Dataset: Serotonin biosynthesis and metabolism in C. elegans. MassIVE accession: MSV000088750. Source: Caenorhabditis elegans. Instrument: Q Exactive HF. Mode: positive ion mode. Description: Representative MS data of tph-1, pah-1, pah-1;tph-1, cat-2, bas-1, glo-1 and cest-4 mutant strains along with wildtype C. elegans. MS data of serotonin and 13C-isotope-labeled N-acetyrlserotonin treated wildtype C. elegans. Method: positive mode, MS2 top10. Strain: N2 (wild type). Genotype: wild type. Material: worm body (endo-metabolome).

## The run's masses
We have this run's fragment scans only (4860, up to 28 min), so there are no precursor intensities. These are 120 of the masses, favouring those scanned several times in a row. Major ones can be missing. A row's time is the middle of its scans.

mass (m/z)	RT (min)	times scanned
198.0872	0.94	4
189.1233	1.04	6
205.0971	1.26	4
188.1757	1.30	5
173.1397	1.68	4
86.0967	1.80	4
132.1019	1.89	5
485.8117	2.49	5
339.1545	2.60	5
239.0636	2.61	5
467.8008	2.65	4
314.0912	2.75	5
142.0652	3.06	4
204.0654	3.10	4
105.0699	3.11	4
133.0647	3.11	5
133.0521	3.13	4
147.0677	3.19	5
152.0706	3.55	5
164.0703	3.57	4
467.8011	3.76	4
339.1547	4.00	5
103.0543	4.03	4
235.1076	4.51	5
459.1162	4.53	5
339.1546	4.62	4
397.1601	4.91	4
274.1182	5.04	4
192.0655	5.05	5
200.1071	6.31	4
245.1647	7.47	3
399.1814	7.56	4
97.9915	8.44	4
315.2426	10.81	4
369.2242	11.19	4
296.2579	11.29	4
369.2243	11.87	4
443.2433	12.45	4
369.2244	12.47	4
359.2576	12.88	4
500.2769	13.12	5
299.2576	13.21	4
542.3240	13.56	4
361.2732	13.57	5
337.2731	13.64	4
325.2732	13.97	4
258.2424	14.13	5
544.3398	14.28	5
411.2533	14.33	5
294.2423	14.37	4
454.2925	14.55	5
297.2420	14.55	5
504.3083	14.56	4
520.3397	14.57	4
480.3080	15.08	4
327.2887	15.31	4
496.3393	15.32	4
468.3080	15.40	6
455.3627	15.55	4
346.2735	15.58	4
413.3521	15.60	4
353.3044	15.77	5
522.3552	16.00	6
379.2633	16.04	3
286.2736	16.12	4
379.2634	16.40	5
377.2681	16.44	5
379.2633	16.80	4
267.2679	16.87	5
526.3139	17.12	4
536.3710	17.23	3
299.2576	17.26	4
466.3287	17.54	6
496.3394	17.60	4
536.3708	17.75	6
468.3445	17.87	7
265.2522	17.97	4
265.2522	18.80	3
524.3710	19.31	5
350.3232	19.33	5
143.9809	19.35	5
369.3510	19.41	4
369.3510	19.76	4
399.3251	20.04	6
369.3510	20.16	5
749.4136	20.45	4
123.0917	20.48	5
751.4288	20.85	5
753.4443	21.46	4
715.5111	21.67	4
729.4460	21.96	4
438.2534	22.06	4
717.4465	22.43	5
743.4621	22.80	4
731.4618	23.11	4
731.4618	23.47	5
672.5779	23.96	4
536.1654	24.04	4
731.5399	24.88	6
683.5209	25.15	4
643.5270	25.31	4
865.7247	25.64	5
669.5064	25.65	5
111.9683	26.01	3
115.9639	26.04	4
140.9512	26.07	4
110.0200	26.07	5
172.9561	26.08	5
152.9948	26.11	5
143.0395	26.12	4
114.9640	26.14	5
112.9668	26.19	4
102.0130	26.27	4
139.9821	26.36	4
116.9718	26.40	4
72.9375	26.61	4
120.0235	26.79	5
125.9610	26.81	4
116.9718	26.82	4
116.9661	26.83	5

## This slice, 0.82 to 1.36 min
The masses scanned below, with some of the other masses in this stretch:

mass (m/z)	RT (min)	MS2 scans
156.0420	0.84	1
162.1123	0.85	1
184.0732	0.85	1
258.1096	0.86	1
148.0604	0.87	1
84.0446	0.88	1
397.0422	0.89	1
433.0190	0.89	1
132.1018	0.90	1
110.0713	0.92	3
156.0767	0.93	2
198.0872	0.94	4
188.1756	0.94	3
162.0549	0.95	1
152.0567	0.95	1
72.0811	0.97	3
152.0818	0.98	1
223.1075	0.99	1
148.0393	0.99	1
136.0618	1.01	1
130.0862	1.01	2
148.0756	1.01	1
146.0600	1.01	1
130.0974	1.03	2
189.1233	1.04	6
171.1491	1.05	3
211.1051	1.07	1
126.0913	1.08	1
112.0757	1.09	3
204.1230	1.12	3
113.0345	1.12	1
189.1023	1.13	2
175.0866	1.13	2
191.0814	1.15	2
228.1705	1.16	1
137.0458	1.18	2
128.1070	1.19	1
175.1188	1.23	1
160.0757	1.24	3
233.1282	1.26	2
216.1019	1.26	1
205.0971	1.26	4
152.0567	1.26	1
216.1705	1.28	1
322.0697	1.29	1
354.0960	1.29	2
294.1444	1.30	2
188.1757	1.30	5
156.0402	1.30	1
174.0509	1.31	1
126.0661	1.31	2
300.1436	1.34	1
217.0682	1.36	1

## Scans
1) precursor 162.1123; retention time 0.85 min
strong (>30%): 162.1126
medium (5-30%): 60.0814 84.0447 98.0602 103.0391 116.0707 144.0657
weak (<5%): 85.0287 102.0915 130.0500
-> The ion is C7H16NO3+. Likely class: Organonitrogen compounds.
Peaks:
  60.0814 = C3H10N+
  84.0447 = C4H6NO+
  85.0287 = C4H5O2+
  98.0602 = C5H8NO+
  102.0915 = C5H12NO+ (C2H4O2 lost)
  103.0391 = C4H7O3+ (C3H9N lost)
  116.0707 = C5H10NO2+ (C2H6O lost)
  162.1126 = precursor

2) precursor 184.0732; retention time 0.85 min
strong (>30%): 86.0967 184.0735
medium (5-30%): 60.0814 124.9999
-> The ion is C5H15NO4P+.
Peaks:
  60.0814 = C3H10N+
  86.0967 = C5H12N+ (H3PO4 lost)
  124.9999 = C2H6O4P+ (C3H9N lost)
  184.0735 = precursor
Possible structures for C5H14NO4P [M]+ (probability):
  Phosphocholine, C[N+](C)(C)CCOP(=O)([O-])O 48%
  something else 52%

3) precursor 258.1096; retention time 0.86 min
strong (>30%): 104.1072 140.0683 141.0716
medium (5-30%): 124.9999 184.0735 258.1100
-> The ion is C8H21NO6P+. Likely class: Glycerophospholipids.
Peaks:
  104.1072 = C5H14NO+
  124.9999 = C2H6O4P+
  184.0735 = C5H15NO4P+ (C3H6O2 lost)
  258.1100 = precursor

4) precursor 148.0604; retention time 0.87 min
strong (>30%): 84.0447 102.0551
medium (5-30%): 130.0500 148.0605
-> [M+H]+ of glutamic acid (C5H9NO4); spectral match. NC(CCC(=O)O)C(=O)O.
Peaks:
  84.0447 = C4H6NO+ (CH2O2 + H2O lost)
  102.0551 = C4H8NO2+ (CH2O2 lost)
  130.0500 = C5H8NO3+ (H2O lost)
  148.0605 = precursor

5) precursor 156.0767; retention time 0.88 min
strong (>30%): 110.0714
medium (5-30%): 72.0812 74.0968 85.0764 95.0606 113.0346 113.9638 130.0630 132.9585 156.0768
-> The ion is C6H10N3O2+. Likely class: Carboxylic acids and derivatives. May be an in-source fragment.
Peaks:
  72.0812 = C4H10N+ (C2N2O2 lost)
  85.0764 = C4H9N2+ (C2HNO2 lost)
  95.0606 = C5H7N2+ (CH3NO2 lost)
  110.0714 = C5H8N3+ (CH2O2 lost)
  113.0346 = C4H5N2O2+ (C2H5N lost)
  156.0768 = precursor

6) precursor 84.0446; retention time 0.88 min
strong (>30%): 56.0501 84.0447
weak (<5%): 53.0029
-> The ion is C4H6NO+. May be an in-source fragment.
Peaks:
  53.0029 = C3HO+ (CH5N lost)
  56.0501 = C3H6N+ (CO lost)
  84.0447 = precursor

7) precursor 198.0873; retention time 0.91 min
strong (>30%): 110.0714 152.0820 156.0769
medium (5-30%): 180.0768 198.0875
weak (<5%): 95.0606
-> C8H11N3O3, seen as [M+H]+. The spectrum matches N-Acetylhistidine, O=C(C)NC(Cc1cnc[nH]1)C(=O)O (MSI level 2).
Peaks:
  95.0606 = C5H7N2+
  110.0714 = C5H8N3+ histidine immonium
  152.0820 = C7H10N3O+ (CH2O2 lost)
  156.0769 = C6H10N3O2+ (C2H2O lost)
  180.0768 = C8H10N3O2+ (H2O lost)
  198.0875 = precursor

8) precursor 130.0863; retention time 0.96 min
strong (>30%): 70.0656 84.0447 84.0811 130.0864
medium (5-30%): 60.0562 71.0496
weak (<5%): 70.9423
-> C6H12NO2+; most likely C6H11NO2 as [M+H]+. No structure assigned.
Peaks:
  70.0656 = C4H8N+ (C2H4O2 lost)
  71.0496 = C4H7O+ (C2H5NO lost)
  84.0447 = C4H6NO+ (C2H6O lost)
  84.0811 = C5H10N+ (CH2O2 lost)
  130.0864 = precursor

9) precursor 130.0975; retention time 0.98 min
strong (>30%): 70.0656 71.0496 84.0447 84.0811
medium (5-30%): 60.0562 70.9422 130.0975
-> The ion is C5H12N3O+.
Peaks:
  70.0656 = C4H8N+ (CH4N2O lost)
  71.0496 = C4H7O+ (CH5N3 lost)
  84.0447 = C4H6NO+ (CH6N2 lost)
  130.0975 = precursor
Possible structures for C5H11N3O [M+H]+ (probability):
  4-guanidinobutanal, N=C(N)NCCCC=O 24%
  2-hydroxypyrrolidine-1-carboximidamide, N=C(N)N1CCCC1O 4%
  something else 72%

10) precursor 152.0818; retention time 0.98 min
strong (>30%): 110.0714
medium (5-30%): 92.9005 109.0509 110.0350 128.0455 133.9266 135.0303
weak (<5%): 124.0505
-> The ion is C7H10N3O+. May be an in-source fragment.
Peaks:
  110.0350 = C4H4N3O+ (C3H6 lost)
  110.0714 = C5H8N3+ (C2H2O lost)
  124.0505 = C5H6N3O+ (C2H4 lost)

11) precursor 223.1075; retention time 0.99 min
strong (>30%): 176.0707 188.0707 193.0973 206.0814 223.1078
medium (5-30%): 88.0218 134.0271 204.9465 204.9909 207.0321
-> The ion is C11H15N2O3+.
Peaks:
  176.0707 = C10H10NO2+ (CH5NO lost)
  188.0707 = C11H10NO2+ (H2O + NH3 lost)
  193.0973 = C10H13N2O2+ (CH2O lost)
  206.0814 = C11H12NO3+ (NH3 lost)
  223.1078 = precursor

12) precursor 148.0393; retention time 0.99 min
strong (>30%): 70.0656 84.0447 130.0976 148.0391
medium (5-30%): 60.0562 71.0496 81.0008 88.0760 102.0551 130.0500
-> Best ion formula, uncertain: C8H6NO2+. Some main peaks are unassigned, so the spectrum may be mixed.

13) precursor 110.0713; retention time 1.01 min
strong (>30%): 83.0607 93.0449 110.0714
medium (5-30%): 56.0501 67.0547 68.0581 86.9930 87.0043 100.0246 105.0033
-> C5H8N3+; most likely C5H7N3 as [M+H]+. No structure assigned.
Peaks:
  56.0501 = C3H6N+ (C2H2N2 lost)
  83.0607 = C4H7N2+ (HCN lost)
  93.0449 = C5H5N2+ (NH3 lost)
  110.0714 = precursor
Possible structures for C5H7N3 [M+H]+ (probability):
  2-(1H-imidazol-5-yl)ethenamine, NC=Cc1cnc[nH]1 15%
  something else 85%

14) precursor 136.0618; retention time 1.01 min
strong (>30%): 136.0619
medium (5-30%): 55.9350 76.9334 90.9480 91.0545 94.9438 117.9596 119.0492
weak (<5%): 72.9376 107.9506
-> Best ion formula, uncertain: C5H6N5+. The call may need more than this one scan.

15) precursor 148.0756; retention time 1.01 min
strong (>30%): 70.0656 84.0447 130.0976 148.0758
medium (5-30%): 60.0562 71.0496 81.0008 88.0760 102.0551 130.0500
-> C9H10NO+; most likely C9H9NO as [M+H]+. No structure assigned.

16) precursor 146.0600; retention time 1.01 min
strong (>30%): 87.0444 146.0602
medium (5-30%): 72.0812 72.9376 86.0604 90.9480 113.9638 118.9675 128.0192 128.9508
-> Best ion formula, uncertain: C9H8NO+.

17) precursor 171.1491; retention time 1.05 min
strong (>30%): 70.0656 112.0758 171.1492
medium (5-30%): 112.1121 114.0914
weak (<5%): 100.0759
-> C9H19N2O+; most likely C9H18N2O as [M+H]+. No structure assigned.
Peaks:
  70.0656 = C4H8N+
  100.0759 = C5H10NO+ (C4H9N lost)
  112.0758 = C6H10NO+ (C3H9N lost)
  112.1121 = C7H14N+ (C2H5NO lost)
  114.0914 = C6H12NO+ (C3H7N lost)
  171.1492 = precursor
Possible structures for C9H18N2O [M+H]+ (probability):
  N-[4-(prop-2-enylamino)butyl]acetamide, C=CCNCCCCNC(C)=O 40%
  N-(4-aminobutyl)-3-methylbut-2-enamide, CC(C)=CC(=O)NCCCCN 3%
  something else 57%

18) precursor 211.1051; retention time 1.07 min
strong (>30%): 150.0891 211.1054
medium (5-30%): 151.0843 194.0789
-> C8H16N2NaO3+; most likely C8H16N2O3 as [M+Na]+. No structure assigned.
Peaks:
  150.0891 = C7H13NNaO+ (CH3NO2 lost)
  151.0843 = C6H12N2NaO+ (C2H4O2 lost)
  194.0789 = C8H13NNaO3+ (NH3 lost)
  211.1054 = precursor

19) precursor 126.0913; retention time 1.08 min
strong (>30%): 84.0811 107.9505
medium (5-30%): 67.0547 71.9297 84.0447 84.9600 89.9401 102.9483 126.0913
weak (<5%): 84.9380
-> C7H12NO+; most likely C7H11NO as [M+H]+. No structure assigned.
Peaks:
  67.0547 = C5H7+ (C2H5NO lost)
  84.0447 = C4H6NO+ (C3H6 lost)
  84.0811 = C5H10N+ (C2H2O lost)
  126.0913 = precursor
Possible structures (probability):
  CCc1nc(C)oc1C as [M+H]+ 7%
  COC(=O)C1(N)CCCC1 as [M+H-H2O]+ 5%
  something else 88%

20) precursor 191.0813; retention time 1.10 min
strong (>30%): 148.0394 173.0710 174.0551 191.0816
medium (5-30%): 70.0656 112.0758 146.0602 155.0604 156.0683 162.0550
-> The ion is C10H11N2O2+.
Peaks:
  70.0656 = C4H8N+
  146.0602 = C9H8NO+ (CH3NO lost)
  148.0394 = C8H6NO2+ (C2H5N lost)
  155.0604 = C10H7N2+ (2 H2O lost)
  156.0683 = C10H8N2+•
  162.0550 = C9H8NO2+ (CH3N lost)
  173.0710 = C10H9N2O+ (H2O lost)
  174.0551 = C10H8NO2+ (NH3 lost)
  191.0816 = precursor

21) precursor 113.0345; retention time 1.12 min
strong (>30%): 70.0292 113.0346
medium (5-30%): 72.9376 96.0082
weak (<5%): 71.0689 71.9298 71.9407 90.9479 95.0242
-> [M+H]+ of Uracil (C4H4N2O2); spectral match. O=c1cc[nH]c(=O)[nH]1.
Peaks:
  70.0292 = C3H4NO+ (HNCO lost)
  95.0242 = C4H3N2O+ (H2O lost)
  96.0082 = C4H2NO2+ (NH3 lost)
  113.0346 = precursor

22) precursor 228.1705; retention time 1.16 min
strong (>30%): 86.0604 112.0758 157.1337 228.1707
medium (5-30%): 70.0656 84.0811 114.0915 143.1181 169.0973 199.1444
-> Best ion formula, uncertain: C11H22N3O2+.
Peaks:
  70.0656 = C4H8N+
  84.0811 = C5H10N+
  86.0604 = C4H8NO+
  112.0758 = C6H10NO+
  114.0915 = C6H12NO+
  143.1181 = C7H15N2O+ (C4H7NO lost)
  157.1337 = C8H17N2O+ (C3H5NO lost)
  169.0973 = C8H13N2O2+ (C3H9N lost)
  199.1444 = C10H19N2O2+ (CH3N lost)
  228.1707 = precursor

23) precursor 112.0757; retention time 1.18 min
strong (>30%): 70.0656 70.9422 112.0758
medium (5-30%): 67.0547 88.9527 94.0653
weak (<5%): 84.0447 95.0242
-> The ion is C6H10NO+.
Peaks:
  67.0547 = C5H7+ (CH3NO lost)
  70.0656 = C4H8N+ (C2H2O lost)
  84.0447 = C4H6NO+ (C2H4 lost)
  94.0653 = C6H8N+ (H2O lost)
  112.0758 = precursor
Possible structures for C6H11NO2 [M+H-H2O]+ (probability):
  vigabatrin, C=CC(N)CCC(=O)O 17%
  something else 83%

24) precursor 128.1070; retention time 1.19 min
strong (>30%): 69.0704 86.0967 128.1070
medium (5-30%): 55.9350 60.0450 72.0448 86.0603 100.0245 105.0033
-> The ion is C7H14NO+.
Peaks:
  60.0450 = C2H6NO+ (C5H8 lost)
  69.0704 = C5H9+ (C2H5NO lost)
  72.0448 = C3H6NO+ (C4H8 lost)
  86.0603 = C4H8NO+ (C3H6 lost)
  86.0967 = C5H12N+ (C2H2O lost)
  128.1070 = precursor

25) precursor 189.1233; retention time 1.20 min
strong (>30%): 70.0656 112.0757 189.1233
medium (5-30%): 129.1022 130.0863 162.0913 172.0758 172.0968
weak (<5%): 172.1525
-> Elutes with scan 18, and the two masses fit one molecule, C8H16N2O3, as [M+Na]+ there and [M+H]+ here. That would make the ion C8H17N2O3+.
Peaks:
  70.0656 = C4H8N+
  112.0757 = C6H10NO+ (C2H7NO2 lost)
  129.1022 = C6H13N2O+ (C2H4O2 lost)
  130.0863 = C6H12NO2+ (C2H5NO lost)
  172.0968 = C8H14NO3+ (NH3 lost)
  189.1233 = precursor
Possible structures for C8H16N2O3 [M+H]+ (probability):
  CC(=O)NCCCC(N)CC(=O)O 30%
  N-alpha-acetyllysine, CC(=O)NC(CCCCN)C(=O)O 11%
  something else 59%

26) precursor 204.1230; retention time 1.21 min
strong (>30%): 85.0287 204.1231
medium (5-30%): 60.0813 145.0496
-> The ion is C9H18NO4+. Likely class: Carboxylic acids and derivatives.
Peaks:
  60.0813 = C3H10N+
  85.0287 = C4H5O2+
  145.0496 = C6H9O4+ (C3H9N lost)
  204.1231 = precursor

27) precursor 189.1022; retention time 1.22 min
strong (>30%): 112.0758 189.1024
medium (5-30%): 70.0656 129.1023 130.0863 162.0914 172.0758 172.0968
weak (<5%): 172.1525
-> The ion is C11H13N2O+.
Peaks:
  70.0656 = C4H8N+
  112.0758 = C6H10NO+ (C5H3N lost)
  162.0914 = C10H12NO+ (HCN lost)
  172.0758 = C11H10NO+ (NH3 lost)
  189.1024 = precursor

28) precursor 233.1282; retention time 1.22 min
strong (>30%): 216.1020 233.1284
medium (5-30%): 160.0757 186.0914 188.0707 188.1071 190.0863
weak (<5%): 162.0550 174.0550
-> C13H17N2O2+; most likely C13H16N2O2 as [M+H]+. No structure assigned.
Peaks:
  160.0757 = C10H10NO+ (C3H7NO lost)
  162.0550 = C9H8NO2+ (C4H9N lost)
  174.0550 = C10H8NO2+ (C3H9N lost)
  186.0914 = C12H12NO+ (CH5NO lost)
  188.0707 = C11H10NO2+ (C2H7N lost)
  188.1071 = C12H14NO+ (CH3NO lost)
  190.0863 = C11H12NO2+ (C2H5N lost)
  216.1020 = C13H14NO2+ (NH3 lost)
  233.1284 = precursor

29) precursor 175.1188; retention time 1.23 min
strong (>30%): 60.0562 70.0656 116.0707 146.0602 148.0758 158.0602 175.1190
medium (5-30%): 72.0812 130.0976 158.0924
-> The ion is C6H15N4O2+.
Peaks:
  70.0656 = C4H8N+
  72.0812 = C4H10N+
  116.0707 = C5H10NO2+ (CH5N3 lost)
  130.0976 = C5H12N3O+ (CH3NO lost)
  158.0924 = C6H12N3O2+ (NH3 lost)
  175.1190 = precursor

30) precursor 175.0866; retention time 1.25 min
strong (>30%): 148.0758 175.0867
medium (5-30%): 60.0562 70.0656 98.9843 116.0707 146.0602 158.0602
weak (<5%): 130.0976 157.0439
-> The ion is C10H11N2O+. May be an in-source fragment.
Peaks:
  70.0656 = C4H8N+
  146.0602 = C9H8NO+ (CH3N lost)
  148.0758 = C9H10NO+ (HCN lost)
  158.0602 = C10H8NO+ (NH3 lost)
  175.0867 = precursor

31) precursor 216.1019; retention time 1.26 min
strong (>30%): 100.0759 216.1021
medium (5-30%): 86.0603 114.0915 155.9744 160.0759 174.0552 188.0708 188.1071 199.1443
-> Elutes with scan 28, and together they fit one molecule, C13H16N2O2, as [M+H]+ there and [M+H-NH3]+ here. The ion is then C13H14NO2+.
Peaks:
  86.0603 = C4H8NO+
  100.0759 = C5H10NO+
  160.0759 = C10H10NO+ (C3H4O lost)
  174.0552 = C10H8NO2+ (C3H6 lost)
  188.0708 = C11H10NO2+ (C2H4 lost)
  188.1071 = C12H14NO+ (CO lost)
  216.1021 = precursor

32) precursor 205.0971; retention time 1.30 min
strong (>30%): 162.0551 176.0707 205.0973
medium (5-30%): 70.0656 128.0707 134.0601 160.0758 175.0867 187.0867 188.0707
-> The ion is C11H13N2O2+.
Peaks:
  70.0656 = C4H8N+
  128.0707 = C6H10NO2+ (C5H3N lost)
  134.0601 = C8H8NO+ (C3H5NO lost)
  160.0758 = C10H10NO+ (CH3NO lost)
  162.0551 = C9H8NO2+ (C2H5N lost)
  175.0867 = C10H11N2O+ (CH2O lost)
  176.0707 = C10H10NO2+ (CH3N lost)
  187.0867 = C11H11N2O+ (H2O lost)
  188.0707 = C11H10NO2+ (NH3 lost)
  205.0973 = precursor

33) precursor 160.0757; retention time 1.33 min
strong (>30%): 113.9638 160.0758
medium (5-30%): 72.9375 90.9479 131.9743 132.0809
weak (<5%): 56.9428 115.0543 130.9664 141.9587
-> Best ion formula, uncertain: C10H10NO+. May be an in-source fragment.

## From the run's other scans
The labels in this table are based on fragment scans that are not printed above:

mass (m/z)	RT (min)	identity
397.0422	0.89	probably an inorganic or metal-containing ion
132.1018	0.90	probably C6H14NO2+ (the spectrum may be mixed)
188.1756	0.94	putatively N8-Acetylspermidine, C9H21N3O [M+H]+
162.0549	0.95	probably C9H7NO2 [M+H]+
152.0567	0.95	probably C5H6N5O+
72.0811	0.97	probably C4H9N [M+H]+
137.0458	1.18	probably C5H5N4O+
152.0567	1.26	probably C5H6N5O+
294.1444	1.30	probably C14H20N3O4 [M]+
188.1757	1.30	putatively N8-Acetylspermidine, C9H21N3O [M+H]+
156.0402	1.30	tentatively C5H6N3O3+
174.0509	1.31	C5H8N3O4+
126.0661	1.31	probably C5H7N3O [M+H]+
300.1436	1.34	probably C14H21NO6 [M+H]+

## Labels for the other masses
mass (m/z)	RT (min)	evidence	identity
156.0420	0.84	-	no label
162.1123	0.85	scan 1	C7H16NO3+
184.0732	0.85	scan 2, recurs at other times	C5H15NO4P+ (perhaps background, or a peak's tail)
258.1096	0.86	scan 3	C8H21NO6P+
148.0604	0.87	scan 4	putatively glutamic acid, C5H9NO4 [M+H]+
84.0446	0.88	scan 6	C4H6NO+
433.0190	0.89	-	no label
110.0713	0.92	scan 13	probably C5H7N3 [M+H]+
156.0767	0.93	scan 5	C6H10N3O2+
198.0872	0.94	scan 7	putatively N-Acetylhistidine, C8H11N3O3 [M+H]+
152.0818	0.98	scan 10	C7H10N3O+
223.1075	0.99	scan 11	C11H15N2O3+
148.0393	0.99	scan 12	tentatively C8H6NO2+ (the spectrum may be mixed)
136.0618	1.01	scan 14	tentatively C5H6N5+
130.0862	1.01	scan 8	probably C6H11NO2 [M+H]+
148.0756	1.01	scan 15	probably C9H9NO [M+H]+
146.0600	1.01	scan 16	tentatively C9H8NO+
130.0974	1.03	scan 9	C5H12N3O+
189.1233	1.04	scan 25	probably C8H16N2O3 [M+H]+
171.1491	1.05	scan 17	probably C9H18N2O [M+H]+
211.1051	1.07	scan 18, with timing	probably [M+Na]+ of the molecule that gives 189.1233 (C8H16N2O3)
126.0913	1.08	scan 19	probably C7H11NO [M+H]+
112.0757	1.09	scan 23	C6H10NO+
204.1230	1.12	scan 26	C9H18NO4+
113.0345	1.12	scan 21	putatively Uracil, C4H4N2O2 [M+H]+
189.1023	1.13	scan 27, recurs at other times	C11H13N2O+ (perhaps background, or a peak's tail)
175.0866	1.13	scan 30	probably C10H11N2O+
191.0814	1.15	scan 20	C10H11N2O2+
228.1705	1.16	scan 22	tentatively C11H22N3O2+
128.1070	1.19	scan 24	C7H14NO+
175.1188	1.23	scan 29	C6H15N4O2+
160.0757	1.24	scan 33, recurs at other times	tentatively C10H10NO+ (perhaps background, or a peak's tail)
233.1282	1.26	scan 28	probably C13H16N2O2 [M+H]+
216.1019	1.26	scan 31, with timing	probably [M+H-NH3]+ of the molecule that gives 233.1282 (C13H16N2O2)
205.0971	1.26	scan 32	C11H13N2O2+
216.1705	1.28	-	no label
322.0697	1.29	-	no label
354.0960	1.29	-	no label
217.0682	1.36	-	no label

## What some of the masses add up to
- At 1.04 min, 2 masses probably come from one molecule, C8H16N2O3: 189.1233 [M+H]+ and 211.1051 [M+Na]+.
- At 1.26 min, 2 masses probably come from one molecule, C13H16N2O2: 233.1282 [M+H]+ and 216.1019 [M+H-NH3]+.